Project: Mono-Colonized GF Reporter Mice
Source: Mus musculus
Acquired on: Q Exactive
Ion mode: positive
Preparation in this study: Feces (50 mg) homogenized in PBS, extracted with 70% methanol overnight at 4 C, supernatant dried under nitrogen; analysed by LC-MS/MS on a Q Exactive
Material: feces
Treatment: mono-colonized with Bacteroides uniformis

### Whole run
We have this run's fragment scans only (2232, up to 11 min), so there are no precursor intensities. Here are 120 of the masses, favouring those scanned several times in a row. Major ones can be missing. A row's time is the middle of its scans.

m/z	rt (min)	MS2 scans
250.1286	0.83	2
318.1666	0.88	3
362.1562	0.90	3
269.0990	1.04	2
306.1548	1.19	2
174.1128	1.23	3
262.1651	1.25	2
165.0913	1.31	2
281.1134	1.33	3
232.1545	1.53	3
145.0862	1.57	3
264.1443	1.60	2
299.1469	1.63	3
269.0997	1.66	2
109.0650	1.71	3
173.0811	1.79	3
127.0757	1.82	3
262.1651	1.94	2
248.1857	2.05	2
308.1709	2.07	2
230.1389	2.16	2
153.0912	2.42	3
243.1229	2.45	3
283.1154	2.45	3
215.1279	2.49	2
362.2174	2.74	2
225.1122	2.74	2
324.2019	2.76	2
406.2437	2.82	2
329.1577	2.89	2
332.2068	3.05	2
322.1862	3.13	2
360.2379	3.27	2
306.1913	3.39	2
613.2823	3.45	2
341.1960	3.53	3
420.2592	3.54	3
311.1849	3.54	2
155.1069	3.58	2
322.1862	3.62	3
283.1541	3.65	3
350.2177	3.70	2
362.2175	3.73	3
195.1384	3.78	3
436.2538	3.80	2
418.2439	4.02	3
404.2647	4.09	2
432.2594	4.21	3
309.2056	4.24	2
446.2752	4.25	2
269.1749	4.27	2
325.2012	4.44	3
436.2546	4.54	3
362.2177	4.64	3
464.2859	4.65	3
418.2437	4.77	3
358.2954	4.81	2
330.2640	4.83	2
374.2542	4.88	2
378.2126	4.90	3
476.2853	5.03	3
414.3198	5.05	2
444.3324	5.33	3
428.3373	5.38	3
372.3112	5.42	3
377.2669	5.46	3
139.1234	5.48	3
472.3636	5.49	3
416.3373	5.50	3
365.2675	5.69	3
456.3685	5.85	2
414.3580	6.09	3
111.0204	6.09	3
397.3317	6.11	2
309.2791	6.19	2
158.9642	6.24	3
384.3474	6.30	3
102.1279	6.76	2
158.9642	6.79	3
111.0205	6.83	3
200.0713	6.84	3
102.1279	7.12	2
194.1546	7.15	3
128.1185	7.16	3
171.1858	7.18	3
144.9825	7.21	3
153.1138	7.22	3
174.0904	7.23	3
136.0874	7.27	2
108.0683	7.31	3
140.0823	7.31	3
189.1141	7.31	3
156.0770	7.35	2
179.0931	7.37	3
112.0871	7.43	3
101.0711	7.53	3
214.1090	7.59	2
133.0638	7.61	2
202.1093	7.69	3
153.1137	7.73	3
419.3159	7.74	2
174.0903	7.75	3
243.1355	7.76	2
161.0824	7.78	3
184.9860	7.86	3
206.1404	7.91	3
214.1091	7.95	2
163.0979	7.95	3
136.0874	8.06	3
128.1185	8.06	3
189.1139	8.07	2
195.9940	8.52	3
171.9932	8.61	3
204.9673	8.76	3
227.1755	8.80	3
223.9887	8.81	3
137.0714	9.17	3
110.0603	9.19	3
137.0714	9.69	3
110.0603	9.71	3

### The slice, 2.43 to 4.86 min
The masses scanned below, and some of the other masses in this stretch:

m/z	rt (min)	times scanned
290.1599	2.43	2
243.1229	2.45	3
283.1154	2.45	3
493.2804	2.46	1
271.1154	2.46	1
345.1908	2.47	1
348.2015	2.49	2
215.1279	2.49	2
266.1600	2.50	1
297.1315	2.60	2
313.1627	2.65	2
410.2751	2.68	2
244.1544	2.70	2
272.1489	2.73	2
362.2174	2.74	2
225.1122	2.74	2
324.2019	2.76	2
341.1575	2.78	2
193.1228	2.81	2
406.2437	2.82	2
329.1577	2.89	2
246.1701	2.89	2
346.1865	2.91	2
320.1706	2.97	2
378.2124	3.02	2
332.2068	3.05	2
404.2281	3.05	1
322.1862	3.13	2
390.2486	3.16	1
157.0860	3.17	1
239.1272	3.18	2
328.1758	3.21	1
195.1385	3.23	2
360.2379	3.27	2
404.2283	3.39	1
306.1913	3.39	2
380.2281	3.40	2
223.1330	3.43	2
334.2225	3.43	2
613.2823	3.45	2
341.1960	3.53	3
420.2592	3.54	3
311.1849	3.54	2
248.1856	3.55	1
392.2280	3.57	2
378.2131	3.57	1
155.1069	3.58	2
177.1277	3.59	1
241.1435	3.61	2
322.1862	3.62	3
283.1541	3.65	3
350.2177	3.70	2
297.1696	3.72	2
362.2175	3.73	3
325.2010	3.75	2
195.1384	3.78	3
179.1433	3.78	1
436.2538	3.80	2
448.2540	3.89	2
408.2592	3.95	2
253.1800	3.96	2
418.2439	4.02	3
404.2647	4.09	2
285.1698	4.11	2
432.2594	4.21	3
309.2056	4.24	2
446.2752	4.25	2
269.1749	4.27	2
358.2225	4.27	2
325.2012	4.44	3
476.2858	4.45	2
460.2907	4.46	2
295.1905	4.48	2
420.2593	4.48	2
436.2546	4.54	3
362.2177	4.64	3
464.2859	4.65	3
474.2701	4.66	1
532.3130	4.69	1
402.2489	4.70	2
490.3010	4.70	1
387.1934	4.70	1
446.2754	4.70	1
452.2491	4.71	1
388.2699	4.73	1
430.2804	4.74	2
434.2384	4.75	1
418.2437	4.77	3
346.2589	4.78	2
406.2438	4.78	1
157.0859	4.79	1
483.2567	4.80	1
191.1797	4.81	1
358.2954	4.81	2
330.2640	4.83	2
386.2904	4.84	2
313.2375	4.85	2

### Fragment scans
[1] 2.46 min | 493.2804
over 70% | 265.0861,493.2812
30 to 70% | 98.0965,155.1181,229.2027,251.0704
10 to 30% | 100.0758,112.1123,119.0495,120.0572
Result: [M+H]+ of C28H36N4O4; a weak lead is O=C1C2c3cc(ccc3OC2c2ccc(O)cc2)C2CC(O)=NCCCN1CCCCNCCCN2 or something close to it.
Possible structures for C28H36N4O4 [M+H]+ (probability):
  0.35 O=C1C2c3cc(ccc3OC2c2ccc(O)cc2)C2CC(O)=NCCCN1CCCCNCCCN2
  0.12 O=C1CC2NCCCNCCCCN(CCCN1)C(=O)C=Cc1ccc(O)c(c1)Oc1ccc2cc1
  0.11 O=C1CC2NCCCNCCCCN(CCCN1)C(=O)C1c3c(cccc32)OC1c1ccc(O)cc1
  0.06 O=C1CC2NCCCCNCCCN(CCCN1)C(=O)C1c3cc2ccc3OC1c1ccc(O)cc1
  0.36 none of these
Peak assignments:
  98.0965 = C6H12N+
  100.0758 = C5H10NO+
  112.1123 = C7H14N+
  119.0495 = C8H7O+
  120.0572 = C8H8O+•
  155.1181 = C8H15N2O+
  229.2027 = C11H25N4O+
  251.0704 = C16H11O3+
  265.0861 = C17H13O3+
  493.2812 = C28H37N4O4+ (precursor)

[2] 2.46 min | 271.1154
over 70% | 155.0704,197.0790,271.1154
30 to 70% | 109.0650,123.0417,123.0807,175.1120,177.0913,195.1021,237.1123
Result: C11H20NaO6+; most likely C11H20O6 as [M+Na]+. No structure assigned. This scan alone may not settle the call.
Peak assignments:
  109.0650 = C7H9O+
  123.0417 = C5H8NaO2+ loss of C6H12O4
  155.0704 = C8H11O3+
  177.0913 = C11H13O2+
  195.1021 = C11H15O3+
  197.0790 = C8H14NaO4+ loss of C3H6O2
  271.1154 = C11H20NaO6+ (precursor)

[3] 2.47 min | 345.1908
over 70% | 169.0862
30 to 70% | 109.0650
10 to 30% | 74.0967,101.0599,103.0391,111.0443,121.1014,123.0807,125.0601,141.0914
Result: C17H29O7+; most likely C17H28O7 as [M+H]+. No structure assigned.
Peak assignments:
  101.0599 = C5H9O2+
  103.0391 = C4H7O3+
  109.0650 = C7H9O+
  111.0443 = C6H7O2+
  125.0601 = C7H9O2+
  141.0914 = C8H13O2+
  169.0862 = C9H13O3+ loss of C8H16O4

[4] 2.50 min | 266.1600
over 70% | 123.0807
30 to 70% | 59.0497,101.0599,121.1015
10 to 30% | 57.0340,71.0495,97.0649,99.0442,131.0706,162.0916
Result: Comes out with scan 2, and together they fit one molecule, C11H20O6, as [M+Na]+ there and [M+NH4]+ here. So this ion is probably C11H24NO6+.
Peak assignments:
  57.0340 = C3H5O+
  59.0497 = C3H7O+
  71.0495 = C4H7O+ loss of C7H17NO5
  97.0649 = C6H9O+
  99.0442 = C5H7O2+
  101.0599 = C5H9O2+ loss of C6H15NO4
  131.0706 = C6H11O3+ loss of C5H13NO3
  162.0916 = C10H12NO+

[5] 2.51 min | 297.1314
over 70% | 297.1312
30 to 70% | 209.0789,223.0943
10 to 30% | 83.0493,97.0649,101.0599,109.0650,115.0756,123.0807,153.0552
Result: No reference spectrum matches. Formula: undetermined. Low-mass fragments fit 115.0756 C6H11O2+, 109.0650 C7H9O+, 101.0599 C5H9O2+, 97.0649 C6H9O+, 83.0493 C5H7O+.

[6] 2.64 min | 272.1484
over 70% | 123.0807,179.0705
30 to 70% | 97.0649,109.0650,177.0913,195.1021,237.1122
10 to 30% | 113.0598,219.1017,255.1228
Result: Best ion formula, uncertain: C13H22NO5+.
Peak assignments:
  97.0649 = C6H9O+ loss of C7H13NO4
  109.0650 = C7H9O+ loss of C6H13NO4
  113.0598 = C6H9O2+ loss of C7H13NO3
  177.0913 = C11H13O2+
  179.0705 = C10H11O3+
  195.1021 = C11H15O3+ loss of C2H7NO2
  219.1017 = C13H15O3+ loss of 2 H2O + NH3
  237.1122 = C13H17O4+ loss of H2O + NH3
  255.1228 = C13H19O5+ loss of NH3

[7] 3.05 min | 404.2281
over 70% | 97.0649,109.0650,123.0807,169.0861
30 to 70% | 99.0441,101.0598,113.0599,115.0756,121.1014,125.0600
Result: Ion formula C19H34NO8+; adduct and structure open.
Peak assignments:
  97.0649 = C6H9O+
  99.0441 = C5H7O2+
  101.0598 = C5H9O2+
  109.0650 = C7H9O+
  113.0599 = C6H9O2+
  115.0756 = C6H11O2+
  125.0600 = C7H9O2+
  169.0861 = C9H13O3+

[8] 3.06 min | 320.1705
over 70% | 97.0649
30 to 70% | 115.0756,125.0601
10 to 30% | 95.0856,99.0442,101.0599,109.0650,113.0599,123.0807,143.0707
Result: Ion formula C14H26NO7+; adduct and structure open.
Peak assignments:
  95.0856 = C7H11+
  97.0649 = C6H9O+
  99.0442 = C5H7O2+
  101.0599 = C5H9O2+
  109.0650 = C7H9O+
  113.0599 = C6H9O2+
  115.0756 = C6H11O2+
  125.0601 = C7H9O2+ loss of C7H17NO5
  143.0707 = C7H11O3+ loss of C7H15NO4

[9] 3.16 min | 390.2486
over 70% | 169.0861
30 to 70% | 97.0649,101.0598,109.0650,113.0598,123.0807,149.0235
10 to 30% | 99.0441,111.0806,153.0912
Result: C19H36NO7+; most likely C19H32O7 as [M+NH4]+. No structure assigned.
Peak assignments:
  97.0649 = C6H9O+
  99.0441 = C5H7O2+
  101.0598 = C5H9O2+
  109.0650 = C7H9O+
  111.0806 = C7H11O+
  113.0598 = C6H9O2+
  149.0235 = C8H5O3+
  153.0912 = C9H13O2+
  169.0861 = C9H13O3+

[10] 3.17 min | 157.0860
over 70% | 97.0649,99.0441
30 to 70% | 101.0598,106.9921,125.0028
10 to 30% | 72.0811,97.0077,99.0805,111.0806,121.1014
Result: Ion formula C8H13O3+; adduct and structure open.
Peak assignments:
  97.0649 = C6H9O+ loss of C2H4O2
  99.0441 = C5H7O2+ loss of C3H6O
  99.0805 = C6H11O+ loss of C2H2O2
  101.0598 = C5H9O2+ loss of C3H4O
  111.0806 = C7H11O+ loss of CH2O2

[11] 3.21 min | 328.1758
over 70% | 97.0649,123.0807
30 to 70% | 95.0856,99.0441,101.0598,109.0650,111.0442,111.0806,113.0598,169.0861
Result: Best ion formula, uncertain: C16H26NO6+. This ion alone may not settle the call.
Peak assignments:
  95.0856 = C7H11+
  97.0649 = C6H9O+
  99.0441 = C5H7O2+
  101.0598 = C5H9O2+
  109.0650 = C7H9O+
  111.0442 = C6H7O2+
  111.0806 = C7H11O+
  113.0598 = C6H9O2+
  169.0861 = C9H13O3+ loss of C7H13NO3

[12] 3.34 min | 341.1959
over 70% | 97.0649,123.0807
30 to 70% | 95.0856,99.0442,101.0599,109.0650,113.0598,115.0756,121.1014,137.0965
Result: Best ion formula, uncertain: C18H29O6+.
Peak assignments:
  95.0856 = C7H11+
  97.0649 = C6H9O+
  99.0442 = C5H7O2+
  101.0599 = C5H9O2+
  109.0650 = C7H9O+
  113.0598 = C6H9O2+
  115.0756 = C6H11O2+

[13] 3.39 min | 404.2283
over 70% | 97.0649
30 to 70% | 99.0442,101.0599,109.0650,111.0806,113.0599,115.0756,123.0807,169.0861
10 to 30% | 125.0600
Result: Ion formula C19H34NO8+; adduct and structure open.
Peak assignments:
  97.0649 = C6H9O+
  99.0442 = C5H7O2+
  101.0599 = C5H9O2+
  109.0650 = C7H9O+
  111.0806 = C7H11O+
  113.0599 = C6H9O2+
  115.0756 = C6H11O2+
  125.0600 = C7H9O2+
  169.0861 = C9H13O3+

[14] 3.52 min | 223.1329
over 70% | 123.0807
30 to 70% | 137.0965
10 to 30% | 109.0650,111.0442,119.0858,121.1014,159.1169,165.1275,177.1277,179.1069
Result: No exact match. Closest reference: 1,2-Dihydro-alpha-santonin, CC1=C2C3OC(=O)C(C)C3CCC2(C)CCC1=O ([M+H]+ 249.1485), shifted by -26.0157 (-C2H2). Formula C13H18O3, [M+H]+. The formula is firmer than the structure.
Peak assignments:
  109.0650 = C7H9O+ loss of C6H10O2
  119.0858 = C9H11+ loss of C4H8O3
  159.1169 = C12H15+ loss of CH2O2 + H2O
  165.1275 = C11H17O+ loss of C2H2O2
  177.1277 = C12H17O+ loss of CH2O2

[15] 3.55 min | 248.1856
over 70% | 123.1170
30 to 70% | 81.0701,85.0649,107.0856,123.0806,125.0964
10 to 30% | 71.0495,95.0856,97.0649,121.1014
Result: C12H26NO4+; most likely C12H22O4 as [M+NH4]+. No structure assigned.
Peak assignments:
  71.0495 = C4H7O+ loss of C8H19NO3
  81.0701 = C6H9+
  85.0649 = C5H9O+ loss of C7H17NO3
  95.0856 = C7H11+
  97.0649 = C6H9O+
  107.0856 = C8H11+
  123.1170 = C9H15+
  125.0964 = C8H13O+

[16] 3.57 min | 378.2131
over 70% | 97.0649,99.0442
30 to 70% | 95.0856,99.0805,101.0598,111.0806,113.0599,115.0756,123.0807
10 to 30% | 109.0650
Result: Best ion formula, uncertain: C17H32NO8+.
Peak assignments:
  95.0856 = C7H11+
  97.0649 = C6H9O+
  99.0442 = C5H7O2+
  99.0805 = C6H11O+
  101.0598 = C5H9O2+
  109.0650 = C7H9O+
  111.0806 = C7H11O+
  113.0599 = C6H9O2+
  115.0756 = C6H11O2+

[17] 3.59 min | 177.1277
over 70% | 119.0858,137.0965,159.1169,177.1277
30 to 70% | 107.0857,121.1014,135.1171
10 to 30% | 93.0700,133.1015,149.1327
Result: Ion formula C12H17O+; adduct and structure open.
Peak assignments:
  93.0700 = C7H9+ loss of C5H8O
  107.0857 = C8H11+ loss of C4H6O
  119.0858 = C9H11+ loss of C3H6O
  133.1015 = C10H13+ loss of C2H4O
  135.1171 = C10H15+ loss of C2H2O
  149.1327 = C11H17+ loss of CO
  159.1169 = C12H15+ loss of H2O
  177.1277 = C12H17O+ (precursor)

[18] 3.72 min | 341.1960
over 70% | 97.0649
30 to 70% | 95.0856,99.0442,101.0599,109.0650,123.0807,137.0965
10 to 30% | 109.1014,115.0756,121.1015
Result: Best ion formula, uncertain: C18H29O6+.
Peak assignments:
  95.0856 = C7H11+
  97.0649 = C6H9O+
  99.0442 = C5H7O2+
  101.0599 = C5H9O2+
  109.0650 = C7H9O+
  109.1014 = C8H13+
  115.0756 = C6H11O2+

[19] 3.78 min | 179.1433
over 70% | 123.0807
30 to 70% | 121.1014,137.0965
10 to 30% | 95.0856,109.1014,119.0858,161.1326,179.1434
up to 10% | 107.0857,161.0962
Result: Ion formula C12H19O+; adduct and structure open.
Peak assignments:
  95.0856 = C7H11+ loss of C5H8O
  107.0857 = C8H11+ loss of C4H8O
  109.1014 = C8H13+ loss of C4H6O
  119.0858 = C9H11+ loss of C3H8O
  161.1326 = C12H17+ loss of H2O
  179.1434 = C12H19O+ (precursor)

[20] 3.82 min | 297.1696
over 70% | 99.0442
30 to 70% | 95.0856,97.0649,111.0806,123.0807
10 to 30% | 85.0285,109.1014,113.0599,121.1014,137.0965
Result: Ion formula C16H25O5+; adduct and structure open.
Peak assignments:
  85.0285 = C4H5O2+
  95.0856 = C7H11+
  97.0649 = C6H9O+
  99.0442 = C5H7O2+ loss of C11H18O3
  109.1014 = C8H13+ loss of C8H12O5
  111.0806 = C7H11O+ loss of C9H14O4
  113.0599 = C6H9O2+ loss of C10H16O3

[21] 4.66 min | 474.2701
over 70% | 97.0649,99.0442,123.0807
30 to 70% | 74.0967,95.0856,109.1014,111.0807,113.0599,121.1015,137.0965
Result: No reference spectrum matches. Candidate ion formulas, none certain: C23H40NO9+, score 0.85. If C23H40NO9+: peaks explained: 113.0599 C6H9O2+, 111.0807 C7H11O+, 109.1014 C8H13+, 99.0442 C5H7O2+, 97.0649 C6H9O+, 95.0856 C7H11+.

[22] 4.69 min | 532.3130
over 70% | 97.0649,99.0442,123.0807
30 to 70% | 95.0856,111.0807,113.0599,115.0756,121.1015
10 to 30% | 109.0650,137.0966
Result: Best ion formula, uncertain: C26H46NO10+. This ion alone may not settle the call.
Peak assignments:
  95.0856 = C7H11+
  97.0649 = C6H9O+
  99.0442 = C5H7O2+
  109.0650 = C7H9O+
  111.0807 = C7H11O+
  113.0599 = C6H9O2+
  115.0756 = C6H11O2+

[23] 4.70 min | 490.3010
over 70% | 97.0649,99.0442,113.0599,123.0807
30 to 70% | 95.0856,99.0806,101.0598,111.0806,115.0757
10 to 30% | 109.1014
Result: Best ion formula, uncertain: C24H44NO9+.
Peak assignments:
  95.0856 = C7H11+
  97.0649 = C6H9O+
  99.0442 = C5H7O2+
  99.0806 = C6H11O+
  101.0598 = C5H9O2+
  109.1014 = C8H13+
  111.0806 = C7H11O+
  113.0599 = C6H9O2+
  115.0757 = C6H11O2+

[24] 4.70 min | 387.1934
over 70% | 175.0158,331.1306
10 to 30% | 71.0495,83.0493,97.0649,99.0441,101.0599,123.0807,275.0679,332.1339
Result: Best ion formula, uncertain: C21H27N2O5+. This scan alone may not settle the call.
Peak assignments:
  71.0495 = C4H7O+
  83.0493 = C5H7O+
  97.0649 = C6H9O+
  99.0441 = C5H7O2+
  101.0599 = C5H9O2+
  331.1306 = C17H19N2O5+ loss of C4H8

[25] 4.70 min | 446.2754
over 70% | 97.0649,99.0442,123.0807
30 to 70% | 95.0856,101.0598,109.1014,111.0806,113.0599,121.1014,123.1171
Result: C22H40NO8+; most likely C22H36O8 as [M+NH4]+. No structure assigned.
Peak assignments:
  95.0856 = C7H11+
  97.0649 = C6H9O+
  99.0442 = C5H7O2+
  101.0598 = C5H9O2+
  109.1014 = C8H13+
  111.0806 = C7H11O+
  113.0599 = C6H9O2+
  123.1171 = C9H15+

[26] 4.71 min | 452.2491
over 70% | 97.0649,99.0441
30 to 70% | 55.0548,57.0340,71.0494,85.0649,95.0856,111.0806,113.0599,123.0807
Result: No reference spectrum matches. Candidate ion formulas, none certain: C20H38NO10+, score 0.88. If C20H38NO10+: fragments: 113.0599 C6H9O2+, 111.0806 C7H11O+, 99.0441 C5H7O2+, 97.0649 C6H9O+, 95.0856 C7H11+, 85.0649 C5H9O+, 71.0494 C4H7O+, 57.0340 C3H5O+, 55.0548 C4H7+.

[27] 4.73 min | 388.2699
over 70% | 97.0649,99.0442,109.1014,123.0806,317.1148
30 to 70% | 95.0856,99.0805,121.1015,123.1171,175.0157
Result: C20H38NO6+; most likely C20H34O6 as [M+NH4]+. No structure assigned.
Peak assignments:
  95.0856 = C7H11+
  97.0649 = C6H9O+
  99.0442 = C5H7O2+
  99.0805 = C6H11O+
  109.1014 = C8H13+
  123.1171 = C9H15+

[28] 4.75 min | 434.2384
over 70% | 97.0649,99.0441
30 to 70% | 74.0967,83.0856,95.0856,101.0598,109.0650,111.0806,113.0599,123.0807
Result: Best ion formula, uncertain: C20H36NO9+.
Peak assignments:
  83.0856 = C6H11+
  95.0856 = C7H11+
  97.0649 = C6H9O+
  99.0441 = C5H7O2+
  101.0598 = C5H9O2+
  109.0650 = C7H9O+
  111.0806 = C7H11O+
  113.0599 = C6H9O2+

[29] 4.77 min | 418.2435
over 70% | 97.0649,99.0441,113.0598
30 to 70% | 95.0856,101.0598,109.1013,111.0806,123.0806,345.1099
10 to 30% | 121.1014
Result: Best ion formula, uncertain: C20H36NO8+.
Peak assignments:
  95.0856 = C7H11+
  97.0649 = C6H9O+
  99.0441 = C5H7O2+
  101.0598 = C5H9O2+
  109.1013 = C8H13+
  111.0806 = C7H11O+
  113.0598 = C6H9O2+

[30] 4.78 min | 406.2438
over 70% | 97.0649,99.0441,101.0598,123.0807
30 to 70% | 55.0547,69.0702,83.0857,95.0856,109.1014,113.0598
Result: C19H36NO8+; most likely C19H32O8 as [M+NH4]+. No structure assigned.
Peak assignments:
  55.0547 = C4H7+
  69.0702 = C5H9+
  83.0857 = C6H11+
  95.0856 = C7H11+
  97.0649 = C6H9O+
  99.0441 = C5H7O2+
  101.0598 = C5H9O2+
  109.1014 = C8H13+
  113.0598 = C6H9O2+

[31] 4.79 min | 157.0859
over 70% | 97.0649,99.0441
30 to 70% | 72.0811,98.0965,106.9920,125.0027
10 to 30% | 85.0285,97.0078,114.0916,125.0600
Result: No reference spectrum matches. Formula: undetermined. Mass differences fit CH4O to 125.0600, C2H4O2 to 97.0649. Low-mass fragments fit 125.0600 C7H9O2+, 99.0441 C5H7O2+, 97.0649 C6H9O+, 85.0285 C4H5O2+.

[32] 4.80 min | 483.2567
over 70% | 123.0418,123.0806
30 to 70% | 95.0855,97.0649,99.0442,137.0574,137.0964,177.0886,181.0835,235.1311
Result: Best ion formula, uncertain: C23H40NaO9+.
Peak assignments:
  95.0855 = C7H11+
  97.0649 = C6H9O+
  99.0442 = C5H7O2+
  123.0418 = C5H8NaO2+
  137.0574 = C6H10NaO2+
  177.0886 = C9H14NaO2+
  181.0835 = C8H14NaO3+
  235.1311 = C12H20NaO3+

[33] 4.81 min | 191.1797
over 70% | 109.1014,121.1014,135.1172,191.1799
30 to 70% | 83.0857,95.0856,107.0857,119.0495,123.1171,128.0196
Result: Best ion formula, uncertain: C14H23+.
Peak assignments:
  83.0857 = C6H11+ loss of C8H12
  95.0856 = C7H11+ loss of C7H12
  107.0857 = C8H11+ loss of C6H12
  109.1014 = C8H13+ loss of C6H10
  123.1171 = C9H15+ loss of C5H8
  135.1172 = C10H15+ loss of C4H8
  191.1799 = C14H23+ (precursor)

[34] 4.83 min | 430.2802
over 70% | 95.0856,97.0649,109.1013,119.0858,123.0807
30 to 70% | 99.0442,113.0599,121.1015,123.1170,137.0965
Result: Best ion formula, uncertain: C22H40NO7+.
Peak assignments:
  95.0856 = C7H11+
  97.0649 = C6H9O+
  99.0442 = C5H7O2+
  109.1013 = C8H13+
  113.0599 = C6H9O2+
  119.0858 = C9H11+
  123.1170 = C9H15+

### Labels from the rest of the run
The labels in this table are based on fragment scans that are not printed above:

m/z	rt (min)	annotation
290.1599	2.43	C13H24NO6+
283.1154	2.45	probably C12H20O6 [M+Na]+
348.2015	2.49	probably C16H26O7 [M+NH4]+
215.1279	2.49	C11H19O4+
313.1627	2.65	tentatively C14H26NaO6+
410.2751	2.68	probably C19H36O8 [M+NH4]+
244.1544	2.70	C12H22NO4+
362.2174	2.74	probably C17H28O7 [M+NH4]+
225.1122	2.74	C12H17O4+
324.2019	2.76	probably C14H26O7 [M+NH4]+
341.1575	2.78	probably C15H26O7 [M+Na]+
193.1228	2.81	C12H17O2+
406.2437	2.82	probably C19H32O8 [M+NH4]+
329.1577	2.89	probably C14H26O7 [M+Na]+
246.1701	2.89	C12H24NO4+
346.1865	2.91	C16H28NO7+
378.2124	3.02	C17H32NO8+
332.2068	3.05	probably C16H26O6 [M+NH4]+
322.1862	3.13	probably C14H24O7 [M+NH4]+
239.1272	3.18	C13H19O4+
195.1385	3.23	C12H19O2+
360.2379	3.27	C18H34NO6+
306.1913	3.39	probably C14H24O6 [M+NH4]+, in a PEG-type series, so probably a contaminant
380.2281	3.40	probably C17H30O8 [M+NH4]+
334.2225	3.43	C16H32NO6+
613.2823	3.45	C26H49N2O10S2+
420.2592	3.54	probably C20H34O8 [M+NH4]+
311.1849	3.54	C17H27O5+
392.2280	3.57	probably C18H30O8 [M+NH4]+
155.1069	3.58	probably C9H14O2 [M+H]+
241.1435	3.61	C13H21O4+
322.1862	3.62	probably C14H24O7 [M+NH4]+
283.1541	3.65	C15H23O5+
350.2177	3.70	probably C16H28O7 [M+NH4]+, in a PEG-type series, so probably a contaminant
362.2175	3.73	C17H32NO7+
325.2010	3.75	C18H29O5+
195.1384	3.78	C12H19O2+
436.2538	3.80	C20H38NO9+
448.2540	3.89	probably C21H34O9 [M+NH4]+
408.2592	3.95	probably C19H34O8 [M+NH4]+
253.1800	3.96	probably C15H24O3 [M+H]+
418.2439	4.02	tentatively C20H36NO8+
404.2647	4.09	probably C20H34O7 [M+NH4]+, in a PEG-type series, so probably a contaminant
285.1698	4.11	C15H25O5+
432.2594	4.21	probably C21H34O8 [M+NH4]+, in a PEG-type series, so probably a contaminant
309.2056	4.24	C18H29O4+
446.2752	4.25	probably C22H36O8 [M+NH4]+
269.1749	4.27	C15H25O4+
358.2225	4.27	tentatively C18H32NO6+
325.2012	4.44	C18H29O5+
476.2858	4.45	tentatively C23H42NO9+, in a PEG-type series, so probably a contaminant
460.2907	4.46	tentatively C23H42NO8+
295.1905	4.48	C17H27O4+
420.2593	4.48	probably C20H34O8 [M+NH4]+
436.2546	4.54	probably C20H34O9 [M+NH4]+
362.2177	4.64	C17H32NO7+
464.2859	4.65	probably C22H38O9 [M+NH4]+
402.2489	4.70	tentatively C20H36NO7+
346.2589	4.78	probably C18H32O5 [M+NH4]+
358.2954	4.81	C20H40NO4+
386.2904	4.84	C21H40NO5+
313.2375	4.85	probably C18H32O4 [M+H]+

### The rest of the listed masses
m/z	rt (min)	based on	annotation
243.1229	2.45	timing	probably [M+H-H2O]+ of the molecule that gives 283.1154 (C12H20O6)
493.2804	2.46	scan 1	tentatively O=C1C2c3cc(ccc3OC2c2ccc(O)cc2)C2CC(O)=NCCCN1CCCCNCCCN2 or an isomer, C28H36N4O4 [M+H]+
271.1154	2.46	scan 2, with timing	probably [M+Na]+ of the molecule that gives 266.1600 (C11H20O6)
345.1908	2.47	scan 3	probably C17H28O7 [M+H]+
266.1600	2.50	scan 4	probably C11H20O6 [M+NH4]+
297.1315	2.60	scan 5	not assigned
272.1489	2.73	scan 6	tentatively C13H22NO5+
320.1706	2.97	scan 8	C14H26NO7+
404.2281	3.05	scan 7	C19H34NO8+
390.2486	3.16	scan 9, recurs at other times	probably C19H32O7 [M+NH4]+ (perhaps background, or a peak's tail)
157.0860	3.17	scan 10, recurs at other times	C8H13O3+ (perhaps background, or a peak's tail)
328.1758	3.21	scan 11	tentatively C16H26NO6+
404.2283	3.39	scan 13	C19H34NO8+
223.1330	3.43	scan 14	probably C13H18O3 [M+H]+
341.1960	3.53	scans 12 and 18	tentatively C18H29O6+
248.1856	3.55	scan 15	probably C12H22O4 [M+NH4]+
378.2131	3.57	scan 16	tentatively C17H32NO8+
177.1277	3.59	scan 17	C12H17O+
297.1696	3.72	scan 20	C16H25O5+
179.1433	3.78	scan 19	C12H19O+
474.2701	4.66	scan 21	not assigned
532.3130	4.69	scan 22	tentatively C26H46NO10+
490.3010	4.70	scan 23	tentatively C24H44NO9+
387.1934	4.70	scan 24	tentatively C21H27N2O5+
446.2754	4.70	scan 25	probably C22H36O8 [M+NH4]+
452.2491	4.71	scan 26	not assigned
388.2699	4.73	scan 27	probably C20H34O6 [M+NH4]+
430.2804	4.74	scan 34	tentatively C22H40NO7+
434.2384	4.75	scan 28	tentatively C20H36NO9+
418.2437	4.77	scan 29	tentatively C20H36NO8+
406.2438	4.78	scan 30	probably C19H32O8 [M+NH4]+
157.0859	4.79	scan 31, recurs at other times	not assigned (perhaps background, or a peak's tail)
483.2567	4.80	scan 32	tentatively C23H40NaO9+
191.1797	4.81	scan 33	tentatively C14H23+
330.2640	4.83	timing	probably [M+NH4]+ of the molecule that gives 313.2375 (C18H32O4)

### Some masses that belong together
- At 2.45 min, 2 masses probably come from one molecule, C12H20O6: 283.1154 [M+Na]+ and 243.1229 [M+H-H2O]+.
- At 2.50 min, 2 masses probably come from one molecule, C11H20O6: 266.1600 [M+NH4]+ and 271.1154 [M+Na]+.
- At 4.85 min, 2 masses probably come from one molecule, C18H32O4: 313.2375 [M+H]+ and 330.2640 [M+NH4]+.